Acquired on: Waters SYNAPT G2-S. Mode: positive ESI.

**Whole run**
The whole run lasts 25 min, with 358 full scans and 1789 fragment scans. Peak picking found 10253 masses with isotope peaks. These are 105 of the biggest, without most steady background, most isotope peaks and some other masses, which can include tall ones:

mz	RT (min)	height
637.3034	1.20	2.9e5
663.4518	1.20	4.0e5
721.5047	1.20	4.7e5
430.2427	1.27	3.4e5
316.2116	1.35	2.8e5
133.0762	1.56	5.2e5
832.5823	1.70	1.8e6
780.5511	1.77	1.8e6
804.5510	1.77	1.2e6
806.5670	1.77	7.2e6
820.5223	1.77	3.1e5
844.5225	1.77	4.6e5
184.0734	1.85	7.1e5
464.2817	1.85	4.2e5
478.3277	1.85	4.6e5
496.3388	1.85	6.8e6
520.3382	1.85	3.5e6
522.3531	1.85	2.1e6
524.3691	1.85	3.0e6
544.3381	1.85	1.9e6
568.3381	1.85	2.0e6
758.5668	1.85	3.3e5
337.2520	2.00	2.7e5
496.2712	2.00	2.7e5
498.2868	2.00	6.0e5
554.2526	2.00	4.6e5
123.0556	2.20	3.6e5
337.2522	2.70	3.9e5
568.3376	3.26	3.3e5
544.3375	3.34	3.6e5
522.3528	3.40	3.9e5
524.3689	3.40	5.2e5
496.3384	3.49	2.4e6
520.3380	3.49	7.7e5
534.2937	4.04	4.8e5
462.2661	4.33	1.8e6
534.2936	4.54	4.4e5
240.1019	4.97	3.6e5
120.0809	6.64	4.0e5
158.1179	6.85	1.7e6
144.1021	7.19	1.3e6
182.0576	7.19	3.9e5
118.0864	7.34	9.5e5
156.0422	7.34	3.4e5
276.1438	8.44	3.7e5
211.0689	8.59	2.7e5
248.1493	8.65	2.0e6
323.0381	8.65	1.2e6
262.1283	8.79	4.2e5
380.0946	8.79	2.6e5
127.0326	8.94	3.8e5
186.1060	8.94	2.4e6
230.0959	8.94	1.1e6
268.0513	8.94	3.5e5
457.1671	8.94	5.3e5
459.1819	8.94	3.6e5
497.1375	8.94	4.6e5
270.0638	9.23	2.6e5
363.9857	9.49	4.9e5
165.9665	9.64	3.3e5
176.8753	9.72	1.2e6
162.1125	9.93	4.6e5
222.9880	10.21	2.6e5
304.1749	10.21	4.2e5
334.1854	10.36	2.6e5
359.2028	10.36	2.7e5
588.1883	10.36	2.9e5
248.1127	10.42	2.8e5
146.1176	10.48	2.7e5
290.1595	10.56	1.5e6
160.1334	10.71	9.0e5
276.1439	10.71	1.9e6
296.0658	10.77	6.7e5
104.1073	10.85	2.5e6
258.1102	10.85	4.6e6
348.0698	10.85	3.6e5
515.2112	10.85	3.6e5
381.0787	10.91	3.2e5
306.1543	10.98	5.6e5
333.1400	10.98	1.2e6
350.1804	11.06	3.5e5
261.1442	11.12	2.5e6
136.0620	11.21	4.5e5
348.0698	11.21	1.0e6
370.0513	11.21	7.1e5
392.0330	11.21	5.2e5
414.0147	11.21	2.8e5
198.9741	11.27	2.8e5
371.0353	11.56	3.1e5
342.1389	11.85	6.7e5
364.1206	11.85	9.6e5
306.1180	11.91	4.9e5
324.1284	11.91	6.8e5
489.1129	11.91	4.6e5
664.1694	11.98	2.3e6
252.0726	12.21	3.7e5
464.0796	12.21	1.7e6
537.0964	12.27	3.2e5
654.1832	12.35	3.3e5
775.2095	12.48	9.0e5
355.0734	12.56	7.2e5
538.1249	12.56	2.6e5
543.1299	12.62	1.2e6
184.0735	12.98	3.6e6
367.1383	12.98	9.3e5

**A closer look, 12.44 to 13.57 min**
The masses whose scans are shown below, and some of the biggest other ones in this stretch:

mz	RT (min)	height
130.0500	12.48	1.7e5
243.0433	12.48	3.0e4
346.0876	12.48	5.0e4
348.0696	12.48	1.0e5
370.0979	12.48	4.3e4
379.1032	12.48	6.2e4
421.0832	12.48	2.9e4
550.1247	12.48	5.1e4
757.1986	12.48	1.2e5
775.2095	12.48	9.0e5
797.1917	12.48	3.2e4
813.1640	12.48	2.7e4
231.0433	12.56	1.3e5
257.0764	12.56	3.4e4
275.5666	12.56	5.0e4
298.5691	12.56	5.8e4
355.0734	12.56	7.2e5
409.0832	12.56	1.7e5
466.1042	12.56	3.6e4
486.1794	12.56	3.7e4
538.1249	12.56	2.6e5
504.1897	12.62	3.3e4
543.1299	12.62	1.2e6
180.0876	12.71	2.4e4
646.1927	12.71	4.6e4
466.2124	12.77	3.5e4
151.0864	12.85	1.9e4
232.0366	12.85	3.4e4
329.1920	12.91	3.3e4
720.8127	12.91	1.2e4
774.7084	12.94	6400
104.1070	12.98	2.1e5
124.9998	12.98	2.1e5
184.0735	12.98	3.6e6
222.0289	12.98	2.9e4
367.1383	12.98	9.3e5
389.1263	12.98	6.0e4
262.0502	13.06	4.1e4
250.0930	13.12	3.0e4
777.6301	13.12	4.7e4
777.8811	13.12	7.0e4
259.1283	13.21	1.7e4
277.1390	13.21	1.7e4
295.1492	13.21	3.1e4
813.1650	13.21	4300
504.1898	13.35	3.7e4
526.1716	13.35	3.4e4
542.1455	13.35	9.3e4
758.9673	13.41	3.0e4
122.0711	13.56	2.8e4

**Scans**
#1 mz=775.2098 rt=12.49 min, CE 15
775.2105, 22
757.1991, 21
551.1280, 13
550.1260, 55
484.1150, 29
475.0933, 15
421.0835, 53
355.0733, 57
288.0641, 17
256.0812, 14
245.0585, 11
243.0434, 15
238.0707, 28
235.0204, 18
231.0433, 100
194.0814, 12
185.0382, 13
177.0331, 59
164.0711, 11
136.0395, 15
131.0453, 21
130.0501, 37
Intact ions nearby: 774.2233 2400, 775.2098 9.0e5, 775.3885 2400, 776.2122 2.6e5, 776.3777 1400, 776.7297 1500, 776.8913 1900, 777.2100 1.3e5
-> Best ion formula, uncertain: C26H43N6O17S2+. (p = 0.59).
Peaks:
  m/z 775.2105 precursor
  m/z 757.1991 C26H41N6O16S2+
  m/z 194.0814 C10H12NO3+
  m/z 164.0711 C9H10NO2+
  m/z 136.0395 C7H6NO2+
  m/z 131.0453 C4H7N2O3+
  m/z 130.0501 C5H8NO3+
Ranked candidates for C26H42N6O17S2 [M+H]+:
  NC(CCC(=O)NC(CSSCC(NC(=O)CCC(NCC(=O)C(O)C(O)C(O)CO)C(=O)O)C(=O)NCC(=O)O)C(=O)NCC(=O)O)C(=O)O (in silico) (17%)
  something else (83%)

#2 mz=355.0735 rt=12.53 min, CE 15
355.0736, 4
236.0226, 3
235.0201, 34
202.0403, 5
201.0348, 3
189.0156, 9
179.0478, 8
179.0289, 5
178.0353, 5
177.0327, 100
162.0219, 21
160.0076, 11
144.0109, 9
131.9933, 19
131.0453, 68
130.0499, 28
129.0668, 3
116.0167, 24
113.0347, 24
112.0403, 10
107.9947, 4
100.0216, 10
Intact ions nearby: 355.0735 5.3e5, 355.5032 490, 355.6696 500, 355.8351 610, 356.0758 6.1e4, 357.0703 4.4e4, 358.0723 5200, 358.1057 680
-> [M+H]+ of C10H18N4O6S2; a weak lead is Cys-Gly disulfide, NC(CSSCC(N)C(=O)NCC(=O)O)C(=O)NCC(=O)O or something close to it. (p = 0.52).
Peaks:
  m/z 355.0736 precursor
  m/z 235.0201 C7H11N2O3S2+
  m/z 189.0156 C6H9N2OS2+
  m/z 179.0478 C5H11N2O3S+
  m/z 179.0289 C4H7N2O6+
  m/z 177.0327 C5H9N2O3S+
  m/z 162.0219 C5H8NO3S+
  m/z 144.0109 C5H6NO2S+
  m/z 131.0453 C4H7N2O3+
  m/z 130.0499 C5H8NO3+
  m/z 116.0167 C4H6NOS+
  m/z 113.0347 C4H5N2O2+
  m/z 112.0403 C5H6NO2+
  m/z 100.0216 C4H6NS+
Ranked candidates for C10H18N4O6S2 [M+H]+:
  Cys-Gly disulfide, NC(CSSCC(N)C(=O)NCC(=O)O)C(=O)NCC(=O)O (40%)
  something else (60%)

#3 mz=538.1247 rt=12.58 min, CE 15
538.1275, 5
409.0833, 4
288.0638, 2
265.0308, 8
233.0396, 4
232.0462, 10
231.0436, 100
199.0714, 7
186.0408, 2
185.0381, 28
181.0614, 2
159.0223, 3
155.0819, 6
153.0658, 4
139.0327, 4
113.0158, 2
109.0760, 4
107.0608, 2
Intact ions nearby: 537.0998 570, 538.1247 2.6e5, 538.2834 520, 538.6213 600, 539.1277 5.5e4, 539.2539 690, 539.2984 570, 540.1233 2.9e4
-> C18H28N5O10S2+; most likely C18H27N5O10S2 as [M+H]+. No structure assigned. (p = 0.94). Class: Carboxylic acids and derivatives.
Peaks:
  m/z 538.1275 precursor
  m/z 409.0833 C13H21N4O7S2+
  m/z 199.0714 C8H11N2O4+
  m/z 155.0819 C7H11N2O2+
  m/z 109.0760 C6H9N2+

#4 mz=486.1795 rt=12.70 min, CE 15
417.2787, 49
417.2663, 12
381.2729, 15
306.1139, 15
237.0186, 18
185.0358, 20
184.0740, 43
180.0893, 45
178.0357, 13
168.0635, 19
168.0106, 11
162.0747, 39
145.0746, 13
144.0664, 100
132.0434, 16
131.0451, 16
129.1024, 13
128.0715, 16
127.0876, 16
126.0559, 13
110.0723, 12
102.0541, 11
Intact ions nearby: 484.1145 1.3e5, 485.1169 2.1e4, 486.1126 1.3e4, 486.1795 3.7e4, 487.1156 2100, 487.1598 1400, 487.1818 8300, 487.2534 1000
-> Neutral losses: C12H20O10 to 162.0747. Small ions: 144.0664 C6H10NO3+, 129.1024 C6H13N2O+, 128.0715 C6H10NO2+. No formula scored well. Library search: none.

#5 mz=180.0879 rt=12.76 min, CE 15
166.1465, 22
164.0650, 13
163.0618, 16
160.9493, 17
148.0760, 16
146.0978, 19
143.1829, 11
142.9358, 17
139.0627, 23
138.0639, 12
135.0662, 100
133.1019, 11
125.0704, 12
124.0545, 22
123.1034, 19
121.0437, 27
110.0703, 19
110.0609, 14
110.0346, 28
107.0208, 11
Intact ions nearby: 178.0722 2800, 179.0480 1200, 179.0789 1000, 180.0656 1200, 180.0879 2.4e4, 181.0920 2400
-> Ion formula C7H10N5O+; adduct and structure open.

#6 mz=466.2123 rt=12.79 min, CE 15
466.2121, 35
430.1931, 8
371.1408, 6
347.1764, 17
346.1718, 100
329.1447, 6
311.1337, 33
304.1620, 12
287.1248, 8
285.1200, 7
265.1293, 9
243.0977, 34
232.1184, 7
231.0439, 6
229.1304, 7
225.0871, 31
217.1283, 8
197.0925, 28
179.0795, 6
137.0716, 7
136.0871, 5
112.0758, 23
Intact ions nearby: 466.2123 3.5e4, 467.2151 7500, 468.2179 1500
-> Neutral losses: C6H10O5 to 304.1620. Small ions: 112.0758 C6H10NO+. No formula scored well. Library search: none.

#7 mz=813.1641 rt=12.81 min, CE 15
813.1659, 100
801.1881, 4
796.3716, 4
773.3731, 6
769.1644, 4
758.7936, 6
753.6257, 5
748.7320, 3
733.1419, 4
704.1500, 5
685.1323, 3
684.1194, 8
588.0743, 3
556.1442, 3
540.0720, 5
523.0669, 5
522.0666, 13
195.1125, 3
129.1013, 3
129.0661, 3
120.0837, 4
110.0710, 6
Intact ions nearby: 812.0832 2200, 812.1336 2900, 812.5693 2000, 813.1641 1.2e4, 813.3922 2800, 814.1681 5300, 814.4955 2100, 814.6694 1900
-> This mass peaks at the same time as that of scan 1, and the two masses fit one molecule, C26H42N6O17S2, as [M+H]+ there and [M+K]+ here. From this scan alone: Small ions: 129.0661 C5H9N2O2+, 110.0710 C5H8N3+. No formula scored well. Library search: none. The spectrum may be mixed.

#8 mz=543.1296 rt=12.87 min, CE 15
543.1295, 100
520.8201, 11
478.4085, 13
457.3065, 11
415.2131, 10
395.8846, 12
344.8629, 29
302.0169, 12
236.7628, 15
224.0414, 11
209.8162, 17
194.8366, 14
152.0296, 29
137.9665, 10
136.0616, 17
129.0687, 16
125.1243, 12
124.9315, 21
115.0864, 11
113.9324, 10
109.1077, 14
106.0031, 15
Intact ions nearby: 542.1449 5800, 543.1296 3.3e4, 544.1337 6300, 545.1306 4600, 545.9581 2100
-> Small ions: 115.0864 C5H11N2O+. No formula scored well. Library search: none.

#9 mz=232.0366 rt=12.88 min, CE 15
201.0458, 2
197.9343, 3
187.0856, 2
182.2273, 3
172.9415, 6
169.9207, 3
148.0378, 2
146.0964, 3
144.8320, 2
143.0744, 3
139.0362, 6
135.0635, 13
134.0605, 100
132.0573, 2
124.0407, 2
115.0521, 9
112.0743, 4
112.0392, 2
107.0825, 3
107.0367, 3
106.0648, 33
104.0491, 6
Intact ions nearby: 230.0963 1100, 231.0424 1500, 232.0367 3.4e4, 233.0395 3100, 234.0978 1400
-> Best ion formula, uncertain: C8H11NO5P+. A better scan would help confirm this. (p = 0.75).
Peaks:
  m/z 134.0605 C8H8NO+
  m/z 106.0648 C7H8N+
  m/z 104.0491 C7H6N+
Ranked candidates for C8H12NO6P [M+H-H2O]+:
  Pyridoxine phosphate, Cc1ncc(COP(=O)(O)O)c(CO)c1O (26%)
  something else (74%)

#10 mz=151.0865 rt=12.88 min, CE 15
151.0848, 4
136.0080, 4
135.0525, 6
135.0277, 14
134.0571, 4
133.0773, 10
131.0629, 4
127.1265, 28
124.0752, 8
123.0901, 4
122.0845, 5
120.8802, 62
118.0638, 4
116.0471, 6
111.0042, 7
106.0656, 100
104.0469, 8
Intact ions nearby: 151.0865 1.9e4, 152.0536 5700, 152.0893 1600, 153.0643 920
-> Ion formula C8H11N2O+; adduct and structure open. Some main peaks are unassigned, so the spectrum may be mixed.

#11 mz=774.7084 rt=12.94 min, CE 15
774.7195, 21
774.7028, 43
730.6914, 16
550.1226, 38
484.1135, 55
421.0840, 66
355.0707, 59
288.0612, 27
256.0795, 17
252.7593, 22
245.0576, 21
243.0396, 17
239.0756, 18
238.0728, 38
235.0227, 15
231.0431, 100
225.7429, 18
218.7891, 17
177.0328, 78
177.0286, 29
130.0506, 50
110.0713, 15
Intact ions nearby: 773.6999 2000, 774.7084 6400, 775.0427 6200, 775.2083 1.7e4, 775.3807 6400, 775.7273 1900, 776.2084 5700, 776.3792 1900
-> Small ions: 130.0506 C5H8NO3+, 110.0713 C5H8N3+. No formula scored well. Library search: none. The spectrum may be mixed.

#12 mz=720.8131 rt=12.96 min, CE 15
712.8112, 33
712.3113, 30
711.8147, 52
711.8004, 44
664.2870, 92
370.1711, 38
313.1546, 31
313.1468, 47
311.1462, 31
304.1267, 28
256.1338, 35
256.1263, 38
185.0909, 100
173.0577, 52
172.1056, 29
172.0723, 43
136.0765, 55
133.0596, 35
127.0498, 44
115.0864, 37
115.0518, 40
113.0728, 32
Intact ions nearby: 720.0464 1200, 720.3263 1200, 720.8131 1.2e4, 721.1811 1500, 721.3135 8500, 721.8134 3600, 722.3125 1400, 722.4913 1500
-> Small ions: 136.0765 C8H10NO+, 127.0498 C5H7N2O2+, 115.0864 C5H11N2O+. No formula scored well. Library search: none. The spectrum may be mixed.

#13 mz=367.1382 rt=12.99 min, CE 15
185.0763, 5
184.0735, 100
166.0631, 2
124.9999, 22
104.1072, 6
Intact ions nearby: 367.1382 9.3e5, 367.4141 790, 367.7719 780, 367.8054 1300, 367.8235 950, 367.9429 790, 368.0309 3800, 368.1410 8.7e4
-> Likely Phosphocholine, C[N+](C)(C)CCOP(=O)([O-])O (C5H14NO4P, [2M+H]+). Another ion of the same compound would help confirm this. (p = 0.89).
Peaks:
  m/z 184.0735 C5H15NO4P+ phosphocholine head group
  m/z 124.9999 C2H6O4P+
  m/z 104.1072 C5H14NO+ choline

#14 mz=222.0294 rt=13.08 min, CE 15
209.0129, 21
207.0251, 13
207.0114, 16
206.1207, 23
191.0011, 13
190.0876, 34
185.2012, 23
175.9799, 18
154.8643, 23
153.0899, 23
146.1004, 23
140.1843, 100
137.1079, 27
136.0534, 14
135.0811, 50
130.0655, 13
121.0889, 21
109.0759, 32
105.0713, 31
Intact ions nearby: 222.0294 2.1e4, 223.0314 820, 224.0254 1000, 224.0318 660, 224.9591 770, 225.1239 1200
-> Appears at about the same time as scan 13, and together they fit one molecule, C5H14NO4P, as [2M+H]+ there and [M+K]+ here. So this ion is probably C5H14KNO4P+.

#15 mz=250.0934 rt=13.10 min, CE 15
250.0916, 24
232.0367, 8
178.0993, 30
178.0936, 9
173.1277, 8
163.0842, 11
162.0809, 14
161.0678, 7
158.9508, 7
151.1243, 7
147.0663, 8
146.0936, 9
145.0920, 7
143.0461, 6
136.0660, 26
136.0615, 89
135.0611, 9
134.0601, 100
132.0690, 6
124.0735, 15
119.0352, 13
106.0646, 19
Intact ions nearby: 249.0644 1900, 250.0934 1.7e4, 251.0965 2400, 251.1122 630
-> Ion formula C10H12N5O3+; adduct and structure open. Possibly formed in the source. (p = 0.98).
Peaks:
  m/z 250.0916 precursor
  m/z 161.0678 C4H9N4O3+
  m/z 147.0663 C7H7N4+
  m/z 143.0461 C5H7N2O3+
  m/z 136.0615 C5H6N5+
  m/z 134.0601 C8H8NO+
  m/z 124.0735 C5H8N4+•
  m/z 119.0352 C5H3N4+
  m/z 106.0646 C7H8N+

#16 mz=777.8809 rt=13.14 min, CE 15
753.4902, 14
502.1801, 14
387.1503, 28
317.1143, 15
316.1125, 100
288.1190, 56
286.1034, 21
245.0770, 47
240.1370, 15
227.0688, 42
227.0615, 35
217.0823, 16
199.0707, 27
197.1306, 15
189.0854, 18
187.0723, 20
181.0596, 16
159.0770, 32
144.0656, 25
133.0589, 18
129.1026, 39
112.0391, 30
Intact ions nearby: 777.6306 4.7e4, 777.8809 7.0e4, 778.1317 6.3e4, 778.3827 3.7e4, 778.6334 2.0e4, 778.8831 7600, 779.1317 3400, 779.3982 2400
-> Small ions: 144.0656 C6H10NO3+, 129.1026 C6H13N2O+, 112.0391 C5H6NO2+. No formula scored well. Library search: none. The spectrum may be mixed.

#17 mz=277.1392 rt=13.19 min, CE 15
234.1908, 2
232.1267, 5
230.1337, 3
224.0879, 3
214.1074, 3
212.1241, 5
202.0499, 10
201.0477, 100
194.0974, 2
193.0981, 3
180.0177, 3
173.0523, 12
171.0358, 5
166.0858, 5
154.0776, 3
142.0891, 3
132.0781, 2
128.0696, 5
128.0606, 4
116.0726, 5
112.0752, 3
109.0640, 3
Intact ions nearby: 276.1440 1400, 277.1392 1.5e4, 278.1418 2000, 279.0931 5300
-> Best ion formula, uncertain: C11H21N2O6+. Another ion of the same compound would help confirm this. Some main peaks are unassigned, so the spectrum may be mixed.

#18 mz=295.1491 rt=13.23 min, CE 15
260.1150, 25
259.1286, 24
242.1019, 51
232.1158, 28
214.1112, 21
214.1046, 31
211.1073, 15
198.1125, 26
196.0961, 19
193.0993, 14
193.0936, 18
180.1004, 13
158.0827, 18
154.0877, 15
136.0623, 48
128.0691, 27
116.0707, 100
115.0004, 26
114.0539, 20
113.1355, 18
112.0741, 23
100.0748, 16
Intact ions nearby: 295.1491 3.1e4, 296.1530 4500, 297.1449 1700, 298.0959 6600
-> Best ion formula, uncertain: C11H23N2O7+. A better scan would help confirm this. (p = 0.81).
Peaks:
  m/z 259.1286 C11H19N2O5+
  m/z 242.1019 C11H16NO5+
  m/z 211.1073 C10H15N2O3+
  m/z 198.1125 C10H16NO3+
  m/z 196.0961 C10H14NO3+
  m/z 136.0623 C7H8N2O+•
  m/z 116.0707 C5H10NO2+
  m/z 100.0748 C5H10NO+

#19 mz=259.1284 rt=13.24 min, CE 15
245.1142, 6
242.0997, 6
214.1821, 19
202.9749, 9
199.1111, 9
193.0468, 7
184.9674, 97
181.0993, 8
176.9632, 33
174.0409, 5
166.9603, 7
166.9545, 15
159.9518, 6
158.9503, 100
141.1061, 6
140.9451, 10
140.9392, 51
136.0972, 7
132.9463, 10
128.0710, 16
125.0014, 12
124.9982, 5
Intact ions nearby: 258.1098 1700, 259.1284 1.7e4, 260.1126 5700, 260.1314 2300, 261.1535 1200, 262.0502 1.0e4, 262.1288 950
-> Comes out with scan 18, whose fragments include this mass, so it may be a piece broken off in the ion source. Going by this scan only: Small ions: 136.0972 C5H14NO3+, 128.0710 C6H10NO2+. No formula scored well. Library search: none.

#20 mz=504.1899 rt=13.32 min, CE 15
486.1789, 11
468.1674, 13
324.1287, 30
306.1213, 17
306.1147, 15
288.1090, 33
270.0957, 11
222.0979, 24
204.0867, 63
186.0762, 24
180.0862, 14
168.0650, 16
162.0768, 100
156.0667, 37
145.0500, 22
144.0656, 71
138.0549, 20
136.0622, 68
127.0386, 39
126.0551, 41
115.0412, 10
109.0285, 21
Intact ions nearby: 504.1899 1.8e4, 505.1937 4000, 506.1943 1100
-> Neutral losses: H2O to 486.1789, C6H12O6 to 324.1287, C12H20O10 to 180.0862. Small ions: 144.0656 C6H10NO3+, 126.0551 C6H8NO2+, 109.0285 C6H5O2+. No formula scored well. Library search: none.

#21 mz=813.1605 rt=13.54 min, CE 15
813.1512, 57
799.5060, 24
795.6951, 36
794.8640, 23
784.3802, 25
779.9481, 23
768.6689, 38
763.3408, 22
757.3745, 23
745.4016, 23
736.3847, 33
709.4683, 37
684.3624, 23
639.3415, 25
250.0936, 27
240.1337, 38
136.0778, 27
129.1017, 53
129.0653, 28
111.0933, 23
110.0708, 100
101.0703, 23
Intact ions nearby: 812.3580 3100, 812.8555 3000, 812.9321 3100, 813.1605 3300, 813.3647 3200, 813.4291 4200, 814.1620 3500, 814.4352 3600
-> Small ions: 129.0653 C5H9N2O2+, 110.0708 C5H8N3+, 101.0703 C4H9N2O+. No formula scored well. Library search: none. The spectrum may be mixed.

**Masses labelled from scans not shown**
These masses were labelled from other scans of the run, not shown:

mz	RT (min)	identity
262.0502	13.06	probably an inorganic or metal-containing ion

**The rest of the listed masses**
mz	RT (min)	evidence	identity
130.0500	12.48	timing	probably an in-source fragment of the molecule that gives 775.2095 (tentatively C26H42N6O17S2)
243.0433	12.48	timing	probably an in-source fragment of the molecule that gives 775.2095 (tentatively C26H42N6O17S2)
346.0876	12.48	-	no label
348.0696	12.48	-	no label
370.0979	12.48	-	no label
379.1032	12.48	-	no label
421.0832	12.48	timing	probably an in-source fragment of the molecule that gives 775.2095 (tentatively C26H42N6O17S2)
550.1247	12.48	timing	probably an in-source fragment of the molecule that gives 775.2095 (tentatively C26H42N6O17S2)
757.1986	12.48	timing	probably [M+H-H2O]+ of the molecule that gives 775.2095 (tentatively C26H42N6O17S2)
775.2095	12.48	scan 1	tentatively C26H43N6O17S2+, which with 797.1917, 813.1640, 757.1986, 130.0500, 243.0433, 421.0832 and 550.1247 fits [M+H]+ of C26H42N6O17S2
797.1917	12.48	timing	probably [M+Na]+ of the molecule that gives 775.2095 (tentatively C26H42N6O17S2)
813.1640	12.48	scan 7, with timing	probably [M+K]+ of the molecule that gives 775.2095 (tentatively C26H42N6O17S2)
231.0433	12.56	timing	probably an in-source fragment of the molecule that gives 538.1249 (C18H27N5O10S2)
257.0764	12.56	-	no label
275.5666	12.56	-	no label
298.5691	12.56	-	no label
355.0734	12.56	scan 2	tentatively Cys-Gly disulfide or an isomer, C10H18N4O6S2 [M+H]+
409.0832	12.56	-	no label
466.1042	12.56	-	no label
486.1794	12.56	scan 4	no label
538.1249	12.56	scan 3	probably C18H27N5O10S2 [M+H]+
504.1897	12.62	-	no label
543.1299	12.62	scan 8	no label
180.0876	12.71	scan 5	probably C7H10N5O+
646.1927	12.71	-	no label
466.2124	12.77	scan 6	no label
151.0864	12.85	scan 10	probably C8H11N2O+ (the spectrum may be mixed)
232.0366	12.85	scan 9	tentatively C8H11NO5P+
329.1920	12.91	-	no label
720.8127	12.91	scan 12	no label
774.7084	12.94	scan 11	no label
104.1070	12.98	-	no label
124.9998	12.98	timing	probably an in-source fragment of the molecule that gives 367.1383 (likely Phosphocholine)
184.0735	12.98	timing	probably [M+H]+ of the molecule that gives 367.1383 (likely Phosphocholine)
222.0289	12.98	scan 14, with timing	probably [M+K]+ of the molecule that gives 367.1383 (likely Phosphocholine)
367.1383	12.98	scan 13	likely Phosphocholine, C5H14NO4P [2M+H]+
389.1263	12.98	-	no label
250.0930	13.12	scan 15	probably C10H12N5O3+
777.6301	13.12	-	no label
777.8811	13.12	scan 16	no label
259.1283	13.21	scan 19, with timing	probably an in-source fragment of the molecule that gives 295.1492 (tentatively C11H23N2O7+)
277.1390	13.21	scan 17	tentatively C11H21N2O6+ (the spectrum may be mixed)
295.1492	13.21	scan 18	tentatively C11H23N2O7+
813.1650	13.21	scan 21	no label
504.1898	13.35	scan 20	no label
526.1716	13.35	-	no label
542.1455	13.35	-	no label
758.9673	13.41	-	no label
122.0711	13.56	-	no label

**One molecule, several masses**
- At 12.48 min, 8 masses probably come from one molecule, C26H42N6O17S2: 775.2095 [M+H]+, 797.1917 [M+Na]+, 813.1640 [M+K]+, 757.1986 [M+H-H2O]+, 130.0500 fragment, 243.0433 fragment, 421.0832 fragment and 550.1247 fragment.
- At 12.56 min, 2 masses probably come from one molecule, C18H27N5O10S2: 538.1249 [M+H]+ and 231.0433 fragment.
- At 12.98 min, 4 masses probably come from one molecule, likely Phosphocholine (C5H14NO4P): 367.1383 [2M+H]+, 184.0735 [M+H]+, 222.0289 [M+K]+ and 124.9998 fragment.